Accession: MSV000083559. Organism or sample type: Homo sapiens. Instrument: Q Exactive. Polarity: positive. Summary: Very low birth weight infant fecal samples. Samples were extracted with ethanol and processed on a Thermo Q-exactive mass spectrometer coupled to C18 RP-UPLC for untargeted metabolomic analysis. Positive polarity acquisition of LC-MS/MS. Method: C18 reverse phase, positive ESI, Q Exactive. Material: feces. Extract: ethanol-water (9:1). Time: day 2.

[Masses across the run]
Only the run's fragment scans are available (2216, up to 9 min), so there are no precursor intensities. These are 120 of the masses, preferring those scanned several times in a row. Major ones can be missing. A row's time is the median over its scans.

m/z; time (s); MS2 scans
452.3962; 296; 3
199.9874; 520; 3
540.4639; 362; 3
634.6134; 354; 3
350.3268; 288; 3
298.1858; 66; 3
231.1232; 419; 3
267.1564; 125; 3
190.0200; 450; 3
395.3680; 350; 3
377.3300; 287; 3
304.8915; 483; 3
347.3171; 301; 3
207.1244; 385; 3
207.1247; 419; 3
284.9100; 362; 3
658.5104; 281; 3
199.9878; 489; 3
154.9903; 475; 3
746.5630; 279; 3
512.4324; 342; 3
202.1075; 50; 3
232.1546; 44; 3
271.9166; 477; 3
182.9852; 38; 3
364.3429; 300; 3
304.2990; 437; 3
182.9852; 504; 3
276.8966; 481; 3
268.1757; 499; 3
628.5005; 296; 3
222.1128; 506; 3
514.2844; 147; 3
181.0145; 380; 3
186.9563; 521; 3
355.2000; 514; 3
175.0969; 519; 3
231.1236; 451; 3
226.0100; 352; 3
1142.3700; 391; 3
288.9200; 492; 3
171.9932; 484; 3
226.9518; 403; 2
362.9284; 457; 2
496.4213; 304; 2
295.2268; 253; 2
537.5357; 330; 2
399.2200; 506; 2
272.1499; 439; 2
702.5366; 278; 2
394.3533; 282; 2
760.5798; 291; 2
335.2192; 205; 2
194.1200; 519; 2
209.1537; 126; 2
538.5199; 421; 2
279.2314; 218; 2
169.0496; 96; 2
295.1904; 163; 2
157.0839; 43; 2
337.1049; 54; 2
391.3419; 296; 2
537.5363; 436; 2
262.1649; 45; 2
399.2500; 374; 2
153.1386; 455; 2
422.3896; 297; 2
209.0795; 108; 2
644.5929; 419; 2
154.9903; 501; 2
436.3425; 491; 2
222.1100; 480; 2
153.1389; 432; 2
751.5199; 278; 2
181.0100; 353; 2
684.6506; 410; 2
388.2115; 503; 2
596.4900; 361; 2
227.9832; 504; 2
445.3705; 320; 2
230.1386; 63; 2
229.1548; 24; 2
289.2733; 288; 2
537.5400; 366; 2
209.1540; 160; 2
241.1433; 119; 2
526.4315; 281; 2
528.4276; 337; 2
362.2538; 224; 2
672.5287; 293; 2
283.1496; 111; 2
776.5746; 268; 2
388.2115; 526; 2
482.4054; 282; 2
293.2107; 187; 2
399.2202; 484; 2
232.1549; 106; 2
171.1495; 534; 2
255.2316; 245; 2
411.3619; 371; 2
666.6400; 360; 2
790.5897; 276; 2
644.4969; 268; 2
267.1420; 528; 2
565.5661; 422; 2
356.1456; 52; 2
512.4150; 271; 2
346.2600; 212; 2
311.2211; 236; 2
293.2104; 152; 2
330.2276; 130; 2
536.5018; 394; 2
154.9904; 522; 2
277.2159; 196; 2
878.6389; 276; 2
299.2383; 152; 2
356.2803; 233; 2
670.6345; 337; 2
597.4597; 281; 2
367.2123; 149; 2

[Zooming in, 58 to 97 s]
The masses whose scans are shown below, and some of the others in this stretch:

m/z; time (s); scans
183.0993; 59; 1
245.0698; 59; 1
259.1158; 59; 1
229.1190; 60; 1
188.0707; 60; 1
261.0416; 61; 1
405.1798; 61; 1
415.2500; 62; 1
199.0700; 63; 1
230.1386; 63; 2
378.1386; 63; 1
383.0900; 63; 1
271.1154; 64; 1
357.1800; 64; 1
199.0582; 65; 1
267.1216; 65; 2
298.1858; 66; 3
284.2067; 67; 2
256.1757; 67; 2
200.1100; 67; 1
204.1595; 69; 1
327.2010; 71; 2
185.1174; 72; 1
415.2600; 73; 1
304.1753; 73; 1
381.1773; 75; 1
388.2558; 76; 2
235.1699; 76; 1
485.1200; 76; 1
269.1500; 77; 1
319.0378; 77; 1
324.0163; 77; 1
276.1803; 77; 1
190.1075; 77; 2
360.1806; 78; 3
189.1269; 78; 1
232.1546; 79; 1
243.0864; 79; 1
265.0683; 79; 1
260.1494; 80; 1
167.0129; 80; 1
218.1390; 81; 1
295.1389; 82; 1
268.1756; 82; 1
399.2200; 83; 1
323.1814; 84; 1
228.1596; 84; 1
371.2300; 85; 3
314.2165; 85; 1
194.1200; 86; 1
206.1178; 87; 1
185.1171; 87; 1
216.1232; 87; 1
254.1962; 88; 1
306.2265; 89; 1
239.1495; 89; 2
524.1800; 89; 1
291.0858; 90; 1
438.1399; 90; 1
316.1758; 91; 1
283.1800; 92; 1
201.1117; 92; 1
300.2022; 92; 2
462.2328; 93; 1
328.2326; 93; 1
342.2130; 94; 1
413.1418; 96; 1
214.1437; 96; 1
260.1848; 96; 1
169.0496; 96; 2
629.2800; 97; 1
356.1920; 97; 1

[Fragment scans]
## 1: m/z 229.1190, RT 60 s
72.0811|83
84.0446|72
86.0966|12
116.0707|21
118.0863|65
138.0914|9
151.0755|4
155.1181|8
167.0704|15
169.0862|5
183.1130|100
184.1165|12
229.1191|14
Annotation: Composition C10H17N2O4+; not identified further.
Peaks:
72.0811 = C4H10N+ (loss of C6H7NO4)
84.0446 = C4H6NO+ (loss of C6H11NO3)
86.0966 = C5H12N+ (loss of C5H5NO4)
116.0707 = C5H10NO2+ (loss of C5H7NO2)
118.0863 = C5H12NO2+ (loss of C5H5NO2)
138.0914 = C8H12NO+ (loss of C2H5NO3)
151.0755 = C9H11O2+ (loss of CH6N2O2)
155.1181 = C8H15N2O+ (loss of C2H2O3)
167.0704 = C9H11O3+ (loss of CH6N2O)
169.0862 = C9H13O3+ (loss of CH4N2O)
183.1130 = C9H15N2O2+ (loss of CH2O2)
229.1191 = precursor

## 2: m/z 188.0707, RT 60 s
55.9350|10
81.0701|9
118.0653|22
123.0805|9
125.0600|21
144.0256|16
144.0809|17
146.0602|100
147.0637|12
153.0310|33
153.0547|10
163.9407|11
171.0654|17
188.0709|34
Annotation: Composition C11H10NO2+; not identified further.
Peaks:
118.0653 = C8H8N+ (loss of C3H2O2)
144.0809 = C10H10N+ (loss of CO2)
146.0602 = C9H8NO+ (loss of C2H2O)
188.0709 = precursor

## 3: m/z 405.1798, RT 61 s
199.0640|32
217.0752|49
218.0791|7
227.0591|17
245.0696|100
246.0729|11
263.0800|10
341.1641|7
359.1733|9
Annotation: Tentative formulas, best first: C16H29N4O6S+ 0.14.

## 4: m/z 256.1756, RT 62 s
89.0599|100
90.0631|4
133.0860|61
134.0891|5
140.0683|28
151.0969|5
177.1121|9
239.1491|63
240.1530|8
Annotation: [M+NH4]+ of C10H22O6, probably pentaethylene glycol, OCCOCCOCCOCCOCCO. Likely class: Organooxygen compounds.
Ranked candidates for C10H22O6 [M+NH4]+:
90% pentaethylene glycol, OCCOCCOCCOCCOCCO
10% not listed
Peaks:
89.0599 = C4H9O2+
133.0860 = C6H13O3+
151.0969 = C6H15O4+ (loss of C4H11NO2)
177.1121 = C8H17O4+
239.1491 = C10H23O6+ (loss of NH3)

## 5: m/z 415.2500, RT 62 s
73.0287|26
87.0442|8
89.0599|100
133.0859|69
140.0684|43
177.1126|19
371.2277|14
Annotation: Low-mass fragments fit 89.0599 C4H9O2+, 87.0442 C4H7O2+, 73.0287 C3H5O2+.

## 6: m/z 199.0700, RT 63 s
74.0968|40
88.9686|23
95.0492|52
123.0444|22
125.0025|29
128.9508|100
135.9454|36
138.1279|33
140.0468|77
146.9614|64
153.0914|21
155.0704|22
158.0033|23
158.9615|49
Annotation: Low-mass fragments fit 123.0444 C7H7O2+, 74.0968 C4H12N+.

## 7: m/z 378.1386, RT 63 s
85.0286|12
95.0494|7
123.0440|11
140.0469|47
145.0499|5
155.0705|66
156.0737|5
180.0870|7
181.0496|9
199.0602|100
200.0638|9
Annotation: [M+NH4]+ of C15H20O10: Glucosyringic acid, COc1cc(C(=O)O)cc(OC)c1OC1OC(CO)C(O)C(O)C1O, or an isomer much like it. Likely class: Tannins.
Ranked candidates for C15H20O10 [M+NH4]+:
40% Glucosyringic acid, COc1cc(C(=O)O)cc(OC)c1OC1OC(CO)C(O)C(O)C1O
12% Benzoic acid + 1O, 2MeO, O-Hex, COc1cc(C(=O)OC2OC(CO)C(O)C(O)C2O)cc(OC)c1O
48% not listed
Peaks:
85.0286 = C4H5O2+
95.0494 = C6H7O+
123.0440 = C7H7O2+
140.0469 = C7H8O3+•
145.0499 = C6H9O4+
155.0705 = C8H11O3+
180.0870 = C6H14NO5+ (loss of C9H10O5)
181.0496 = C9H9O4+ (loss of C6H15NO6)
199.0602 = C9H11O5+ (loss of C6H13NO5)

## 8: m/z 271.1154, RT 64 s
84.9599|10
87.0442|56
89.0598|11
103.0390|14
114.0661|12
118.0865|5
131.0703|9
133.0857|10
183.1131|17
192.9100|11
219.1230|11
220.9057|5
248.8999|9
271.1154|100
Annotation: Best ion formula, uncertain: C11H20NaO6+.
Peaks:
87.0442 = C4H7O2+ (loss of C7H13NaO4)
89.0598 = C4H9O2+ (loss of C7H11NaO4)
103.0390 = C4H7O3+ (loss of C7H13NaO3)
131.0703 = C6H11O3+ (loss of C5H9NaO3)
133.0857 = C6H13O3+ (loss of C5H7NaO3)
219.1230 = C10H19O5+ (loss of CHNaO)
271.1154 = precursor

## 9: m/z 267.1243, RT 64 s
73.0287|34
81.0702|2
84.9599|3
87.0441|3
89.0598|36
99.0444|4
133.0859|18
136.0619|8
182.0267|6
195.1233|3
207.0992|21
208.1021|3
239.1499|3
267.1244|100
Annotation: Low-mass fragments fit 99.0444 C5H7O2+, 89.0598 C4H9O2+, 87.0441 C4H7O2+, 81.0702 C6H9+, 73.0287 C3H5O2+.

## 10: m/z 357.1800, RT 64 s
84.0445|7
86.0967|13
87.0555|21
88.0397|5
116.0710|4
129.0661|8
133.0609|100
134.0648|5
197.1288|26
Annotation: Tentative formulas, best first: C20H25N2O4+ 0.48. Low-mass fragments fit 129.0661 C5H9N2O2+, 87.0555 C3H7N2O+, 86.0967 C5H12N+, 84.0445 C4H6NO+.

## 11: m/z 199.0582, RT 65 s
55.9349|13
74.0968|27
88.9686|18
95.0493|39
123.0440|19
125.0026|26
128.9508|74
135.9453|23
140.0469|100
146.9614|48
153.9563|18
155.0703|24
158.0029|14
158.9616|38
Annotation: Unknown.

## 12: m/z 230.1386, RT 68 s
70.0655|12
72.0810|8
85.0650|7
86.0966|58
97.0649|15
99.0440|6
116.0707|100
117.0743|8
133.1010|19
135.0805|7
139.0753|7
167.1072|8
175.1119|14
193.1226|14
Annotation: Composition C11H20NO4+; not identified further. Likely class: Carboxylic acids and derivatives.
Peaks:
70.0655 = C4H8N+ (loss of C7H12O4)
72.0810 = C4H10N+ (loss of C7H10O4)
85.0650 = C5H9O+ (loss of C6H11NO3)
86.0966 = C5H12N+ (loss of C6H8O4)
97.0649 = C6H9O+ (loss of C5H11NO3)
99.0440 = C5H7O2+ (loss of C6H13NO2)
116.0707 = C5H10NO2+ (loss of C6H10O2)
133.1010 = C10H13+
135.0805 = C9H11O+
139.0753 = C8H11O2+ (loss of C3H9NO2)
167.1072 = C10H15O2+ (loss of CH5NO2)

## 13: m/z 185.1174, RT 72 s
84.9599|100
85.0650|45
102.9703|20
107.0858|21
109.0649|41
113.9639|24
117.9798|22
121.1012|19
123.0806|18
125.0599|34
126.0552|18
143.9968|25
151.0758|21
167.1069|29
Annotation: Ion C10H17O3+, likely [M+H]+ of C10H16O3; structure open.
Peaks:
85.0650 = C5H9O+ (loss of C5H8O2)
107.0858 = C8H11+ (loss of C2H6O3)
109.0649 = C7H9O+ (loss of C3H8O2)
121.1012 = C9H13+ (loss of CH2O2 + H2O)
123.0806 = C8H11O+ (loss of C2H6O2)
125.0599 = C7H9O2+ (loss of C3H8O)
151.0758 = C9H11O2+
167.1069 = C10H15O2+ (loss of H2O)

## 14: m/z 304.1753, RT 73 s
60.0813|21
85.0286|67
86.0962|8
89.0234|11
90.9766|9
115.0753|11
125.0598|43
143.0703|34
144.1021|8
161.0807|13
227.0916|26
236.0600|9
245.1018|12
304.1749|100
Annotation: Fragments are those of a acylcarnitine. Mass fits CAR 7:1;O2, C14H25NO6, as [M+H]+.
Peaks:
60.0813 = C3H10N+
85.0286 = C4H5O2+
86.0962 = C5H12N+
89.0234 = C3H5O3+
115.0753 = C6H11O2+ (loss of C8H15NO4)
125.0598 = C7H9O2+ (loss of C7H17NO4)
143.0703 = C7H11O3+ (loss of C7H15NO3)
144.1021 = C7H14NO2+ (loss of C7H12O4)
161.0807 = C7H13O4+ (loss of C7H13NO2)
227.0916 = C11H15O5+
245.1018 = C11H17O6+ (loss of C3H9N)
304.1749 = precursor

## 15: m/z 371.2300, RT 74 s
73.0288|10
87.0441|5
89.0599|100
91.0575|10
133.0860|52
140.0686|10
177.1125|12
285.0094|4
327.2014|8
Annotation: Tentatively Octaethylene glycol, OCCOCCOCCOCCOCCOCCOCCOCCO (C16H34O9, [M+H]+).
Ranked candidates for C16H34O9 [M+H]+:
64% Octaethylene glycol, OCCOCCOCCOCCOCCOCCOCCOCCO
36% not listed
Peaks:
73.0288 = C3H5O2+
87.0441 = C4H7O2+
89.0599 = C4H9O2+
133.0860 = C6H13O3+
177.1125 = C8H17O4+ (loss of C8H18O5)
327.2014 = C14H31O8+ (loss of C2H4O)

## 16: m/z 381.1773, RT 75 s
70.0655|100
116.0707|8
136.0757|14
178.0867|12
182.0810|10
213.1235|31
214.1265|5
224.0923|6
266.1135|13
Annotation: Ion C17H25N4O6+, likely [M+H]+ of C17H24N4O6; structure open. Likely class: Polypeptides.
Ranked candidates for C17H24N4O6 [M+H]+:
20% O=C1CCC(C(=O)NCC(=O)N2CCCC2C(=O)N2CCCC2C(=O)O)N1 (in silico)
80% not listed
Peaks:
70.0655 = C4H8N+
116.0707 = C5H10NO2+
136.0757 = C8H10NO+
178.0867 = C10H12NO2+
182.0810 = C9H12NO3+ (loss of C8H13N3O3)
213.1235 = C10H17N2O3+ (loss of C7H8N2O3)
224.0923 = C11H14NO4+ (loss of C6H11N3O2)
266.1135 = C12H16N3O4+ (loss of C5H9NO2)

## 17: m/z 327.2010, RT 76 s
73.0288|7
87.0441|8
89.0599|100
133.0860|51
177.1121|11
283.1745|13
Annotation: Tentatively heptaethylene glycol, OCCOCCOCCOCCOCCOCCOCCO (C14H30O8, [M+H]+). Likely class: Organooxygen compounds.
Ranked candidates for C14H30O8 [M+H]+:
59% heptaethylene glycol, OCCOCCOCCOCCOCCOCCOCCO
41% not listed
Peaks:
73.0288 = C3H5O2+
87.0441 = C4H7O2+
89.0599 = C4H9O2+
133.0860 = C6H13O3+ (loss of C8H18O5)
177.1121 = C8H17O4+ (loss of C6H14O4)
283.1745 = C12H27O7+ (loss of C2H4O)

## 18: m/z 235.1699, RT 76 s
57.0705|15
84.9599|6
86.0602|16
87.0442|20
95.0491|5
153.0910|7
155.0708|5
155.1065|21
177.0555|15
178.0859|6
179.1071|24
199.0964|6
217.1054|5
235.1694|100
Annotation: Composition C15H23O2+; not identified further.
Ranked candidates for C15H22O2 [M+H]+:
14% 3,5-Di-tert-butylsalicylaldehyde, CC(C)(C)c1cc(C=O)c(O)c(C(C)(C)C)c1
11% 3,5-Ditert-butyl-4-hydroxybenzaldehyde, CC(C)(C)c1cc(C=O)cc(C(C)(C)C)c1O
75% not listed
Peaks:
57.0705 = C4H9+ (loss of C11H14O2)
87.0442 = C4H7O2+ (loss of C11H16)
95.0491 = C6H7O+ (loss of C9H16O)
153.0910 = C9H13O2+ (loss of C6H10)
155.1065 = C9H15O2+ (loss of C6H8)
179.1071 = C11H15O2+ (loss of C4H8)
235.1694 = precursor

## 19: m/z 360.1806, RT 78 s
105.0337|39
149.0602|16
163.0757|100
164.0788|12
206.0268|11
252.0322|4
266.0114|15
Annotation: Ion C20H26NO5+, likely [M+NH4]+ of C20H22O5; structure open. This scan alone may not settle the call.
Peaks:
105.0337 = C7H5O+
149.0602 = C9H9O2+
163.0757 = C10H11O2+ (loss of C10H15NO3)

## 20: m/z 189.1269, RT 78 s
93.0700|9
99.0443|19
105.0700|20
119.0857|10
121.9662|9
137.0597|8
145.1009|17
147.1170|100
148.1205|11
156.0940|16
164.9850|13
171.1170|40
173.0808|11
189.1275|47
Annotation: Composition C13H17O+; not identified further.
Peaks:
93.0700 = C7H9+ (loss of C6H8O)
105.0700 = C8H9+ (loss of C5H8O)
119.0857 = C9H11+ (loss of C4H6O)
145.1009 = C11H13+ (loss of C2H4O)
147.1170 = C11H15+ (loss of C2H2O)
156.0940 = C12H12+•
171.1170 = C13H15+ (loss of H2O)
189.1275 = precursor

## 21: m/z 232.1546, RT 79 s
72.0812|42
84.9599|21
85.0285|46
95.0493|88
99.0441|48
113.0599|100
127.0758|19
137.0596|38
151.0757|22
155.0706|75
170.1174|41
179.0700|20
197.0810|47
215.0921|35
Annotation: Composition C11H22NO4+; not identified further.
Peaks:
85.0285 = C4H5O2+ (loss of C7H17NO2)
95.0493 = C6H7O+
99.0441 = C5H7O2+ (loss of C6H15NO2)
113.0599 = C6H9O2+ (loss of C5H13NO2)
127.0758 = C7H11O2+ (loss of C4H11NO2)
137.0596 = C8H9O2+
151.0757 = C9H11O2+
155.0706 = C8H11O3+
170.1174 = C9H16NO2+ (loss of C2H6O2)

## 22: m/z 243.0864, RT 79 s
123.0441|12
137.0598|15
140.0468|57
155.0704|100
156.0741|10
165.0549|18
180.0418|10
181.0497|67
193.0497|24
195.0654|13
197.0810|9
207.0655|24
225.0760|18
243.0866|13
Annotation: Ion C11H15O6+, likely [M+H]+ of C11H14O6; structure open.
Ranked candidates for C11H14O6 [M+H]+:
48% 2,3-dihydroxy-1-(4-hydroxy-3,5-dimethoxyphenyl)propan-1-one, COc1cc(C(=O)C(O)CO)cc(OC)c1O
4% methyl 2-hydroxy-2-(4-hydroxy-3,5-dimethoxyphenyl)acetate, COC(=O)C(O)c1cc(OC)c(O)c(OC)c1
48% not listed
Peaks:
123.0441 = C7H7O2+ (loss of C4H8O4)
137.0598 = C8H9O2+ (loss of C3H6O4)
140.0468 = C7H8O3+•
155.0704 = C8H11O3+ (loss of C3H4O3)
165.0549 = C9H9O3+ (loss of C2H6O3)
181.0497 = C9H9O4+ (loss of C2H6O2)
193.0497 = C10H9O4+
195.0654 = C10H11O4+ (loss of CH4O2)
197.0810 = C10H13O4+ (loss of CH2O2)
207.0655 = C11H11O4+ (loss of 2 H2O)
225.0760 = C11H13O5+ (loss of H2O)
243.0866 = precursor

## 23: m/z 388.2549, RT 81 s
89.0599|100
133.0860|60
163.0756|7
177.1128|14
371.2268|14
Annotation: Tentatively Octaethylene glycol, OCCOCCOCCOCCOCCOCCOCCOCCO (C16H34O9, [M+NH4]+). Likely class: Organooxygen compounds.
Ranked candidates for C16H34O9 [M+NH4]+:
52% Octaethylene glycol, OCCOCCOCCOCCOCCOCCOCCOCCO
48% not listed
Peaks:
89.0599 = C4H9O2+
133.0860 = C6H13O3+
163.0756 = C10H11O2+
177.1128 = C8H17O4+
371.2268 = C16H35O9+ (loss of NH3)

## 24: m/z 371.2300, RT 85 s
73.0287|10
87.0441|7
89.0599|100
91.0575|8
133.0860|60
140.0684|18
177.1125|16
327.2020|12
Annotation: Tentatively Octaethylene glycol, OCCOCCOCCOCCOCCOCCOCCOCCO (C16H34O9, [M+H]+).
Ranked candidates for C16H34O9 [M+H]+:
64% Octaethylene glycol, OCCOCCOCCOCCOCCOCCOCCOCCO
36% not listed
Peaks:
73.0287 = C3H5O2+
87.0441 = C4H7O2+
89.0599 = C4H9O2+
133.0860 = C6H13O3+
177.1125 = C8H17O4+ (loss of C8H18O5)
327.2020 = C14H31O8+ (loss of C2H4O)

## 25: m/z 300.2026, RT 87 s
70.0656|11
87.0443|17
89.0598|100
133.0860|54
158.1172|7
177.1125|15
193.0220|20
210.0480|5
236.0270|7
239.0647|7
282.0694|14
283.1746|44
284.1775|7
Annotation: [M+NH4]+ of C12H26O7, probably Hexaethylene glycol, OCCOCCOCCOCCOCCOCCO. Likely class: Organooxygen compounds.
Ranked candidates for C12H26O7 [M+NH4]+:
89% Hexaethylene glycol, OCCOCCOCCOCCOCCOCCO
11% not listed
Peaks:
87.0443 = C4H7O2+
89.0598 = C4H9O2+
133.0860 = C6H13O3+
158.1172 = C8H16NO2+
283.1746 = C12H27O7+ (loss of NH3)

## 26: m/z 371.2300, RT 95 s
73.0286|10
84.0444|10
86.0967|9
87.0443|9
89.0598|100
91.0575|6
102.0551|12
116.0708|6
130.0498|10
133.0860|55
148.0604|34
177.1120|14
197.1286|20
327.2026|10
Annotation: [M+H]+ of C16H34O9, probably Octaethylene glycol, OCCOCCOCCOCCOCCOCCOCCOCCO. This scan alone may not settle the call.
Ranked candidates for C16H34O9 [M+H]+:
72% Octaethylene glycol, OCCOCCOCCOCCOCCOCCOCCOCCO
28% not listed
Peaks:
73.0286 = C3H5O2+
87.0443 = C4H7O2+
89.0598 = C4H9O2+
133.0860 = C6H13O3+
177.1120 = C8H17O4+ (loss of C8H18O5)
327.2026 = C14H31O8+ (loss of C2H4O)

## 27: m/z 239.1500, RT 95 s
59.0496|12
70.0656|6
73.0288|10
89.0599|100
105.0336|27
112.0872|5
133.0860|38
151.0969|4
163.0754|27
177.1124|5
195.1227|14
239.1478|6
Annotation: Likely pentaethylene glycol, OCCOCCOCCOCCOCCO or a close isomer (C10H22O6, [M+H]+). Likely class: Organooxygen compounds.
Ranked candidates for C10H22O6 [M+H]+:
45% pentaethylene glycol, OCCOCCOCCOCCOCCO
55% not listed
Peaks:
59.0496 = C3H7O+ (loss of C7H16O5)
73.0288 = C3H5O2+
89.0599 = C4H9O2+ (loss of C6H14O4)
105.0336 = C7H5O+
133.0860 = C6H13O3+ (loss of C4H10O3)
151.0969 = C6H15O4+ (loss of C4H8O2)
177.1124 = C8H17O4+ (loss of C2H6O2)
195.1227 = C8H19O5+ (loss of C2H4O)
239.1478 = precursor

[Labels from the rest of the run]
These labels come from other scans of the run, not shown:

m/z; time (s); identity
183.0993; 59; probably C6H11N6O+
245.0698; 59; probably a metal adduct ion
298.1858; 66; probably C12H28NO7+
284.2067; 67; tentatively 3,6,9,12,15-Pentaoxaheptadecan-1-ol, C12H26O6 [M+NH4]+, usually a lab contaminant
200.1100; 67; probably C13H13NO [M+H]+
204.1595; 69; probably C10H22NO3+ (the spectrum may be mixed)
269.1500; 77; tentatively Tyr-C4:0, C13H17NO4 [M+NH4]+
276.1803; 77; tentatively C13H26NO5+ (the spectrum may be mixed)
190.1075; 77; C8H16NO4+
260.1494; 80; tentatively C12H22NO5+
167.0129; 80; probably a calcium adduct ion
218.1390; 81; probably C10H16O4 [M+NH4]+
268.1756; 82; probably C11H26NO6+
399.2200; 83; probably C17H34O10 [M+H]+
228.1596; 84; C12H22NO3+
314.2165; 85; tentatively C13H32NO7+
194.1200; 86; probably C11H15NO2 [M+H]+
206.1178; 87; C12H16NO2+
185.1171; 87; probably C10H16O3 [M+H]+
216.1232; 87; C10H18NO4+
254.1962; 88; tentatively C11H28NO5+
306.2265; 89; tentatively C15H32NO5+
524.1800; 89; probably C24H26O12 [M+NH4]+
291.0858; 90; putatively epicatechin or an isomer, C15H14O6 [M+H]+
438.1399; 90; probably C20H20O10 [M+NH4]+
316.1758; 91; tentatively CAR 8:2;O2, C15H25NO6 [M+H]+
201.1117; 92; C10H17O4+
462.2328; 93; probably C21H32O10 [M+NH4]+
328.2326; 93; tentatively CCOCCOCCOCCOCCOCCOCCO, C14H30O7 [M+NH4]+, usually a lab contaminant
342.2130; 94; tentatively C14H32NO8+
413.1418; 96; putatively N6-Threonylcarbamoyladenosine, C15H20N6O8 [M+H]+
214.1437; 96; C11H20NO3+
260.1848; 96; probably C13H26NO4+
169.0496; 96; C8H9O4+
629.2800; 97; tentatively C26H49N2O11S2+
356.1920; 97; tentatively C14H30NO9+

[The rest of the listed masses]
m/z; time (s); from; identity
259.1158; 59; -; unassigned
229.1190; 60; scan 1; C10H17N2O4+
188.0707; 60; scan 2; C11H10NO2+
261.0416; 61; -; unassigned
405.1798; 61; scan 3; unassigned
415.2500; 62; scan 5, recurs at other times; unassigned (perhaps background, or a peak's tail)
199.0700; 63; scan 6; unassigned
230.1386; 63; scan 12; C11H20NO4+
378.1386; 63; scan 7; Glucosyringic acid or an isomer, C15H20O10 [M+NH4]+
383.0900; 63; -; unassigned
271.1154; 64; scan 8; tentatively C11H20NaO6+
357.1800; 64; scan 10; unassigned
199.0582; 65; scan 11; unassigned
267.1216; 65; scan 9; unassigned
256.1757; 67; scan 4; likely pentaethylene glycol, C10H22O6 [M+NH4]+, usually a lab contaminant
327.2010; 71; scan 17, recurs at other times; tentatively heptaethylene glycol, C14H30O8 [M+H]+, usually a lab contaminant (perhaps background, or a peak's tail)
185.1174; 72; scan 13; probably C10H16O3 [M+H]+
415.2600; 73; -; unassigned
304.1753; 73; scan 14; CAR 7:1;O2, C14H25NO6 [M+H]+
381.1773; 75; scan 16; probably C17H24N4O6 [M+H]+
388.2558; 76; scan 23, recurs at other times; tentatively Octaethylene glycol, C16H34O9 [M+NH4]+, usually a lab contaminant (perhaps background, or a peak's tail)
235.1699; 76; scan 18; C15H23O2+
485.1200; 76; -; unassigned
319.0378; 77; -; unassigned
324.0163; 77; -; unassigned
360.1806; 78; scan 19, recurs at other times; probably C20H22O5 [M+NH4]+ (perhaps background, or a peak's tail)
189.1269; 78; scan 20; C13H17O+
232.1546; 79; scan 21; C11H22NO4+
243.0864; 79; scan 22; probably C11H14O6 [M+H]+
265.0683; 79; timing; probably [M+Na]+ of the molecule that gives 243.0864 (C11H14O6)
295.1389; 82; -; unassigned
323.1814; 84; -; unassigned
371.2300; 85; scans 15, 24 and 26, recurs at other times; likely Octaethylene glycol, C16H34O9 [M+H]+, usually a lab contaminant (perhaps background, or a peak's tail)
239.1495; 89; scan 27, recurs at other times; likely pentaethylene glycol or an isomer, C10H22O6 [M+H]+, usually a lab contaminant (perhaps background, or a peak's tail)
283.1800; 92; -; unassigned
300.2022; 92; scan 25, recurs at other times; likely Hexaethylene glycol, C12H26O7 [M+NH4]+, usually a lab contaminant (perhaps background, or a peak's tail)

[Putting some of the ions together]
- At 79 s, 2 masses probably come from one molecule, C11H14O6: 243.0864 [M+H]+ and 265.0683 [M+Na]+.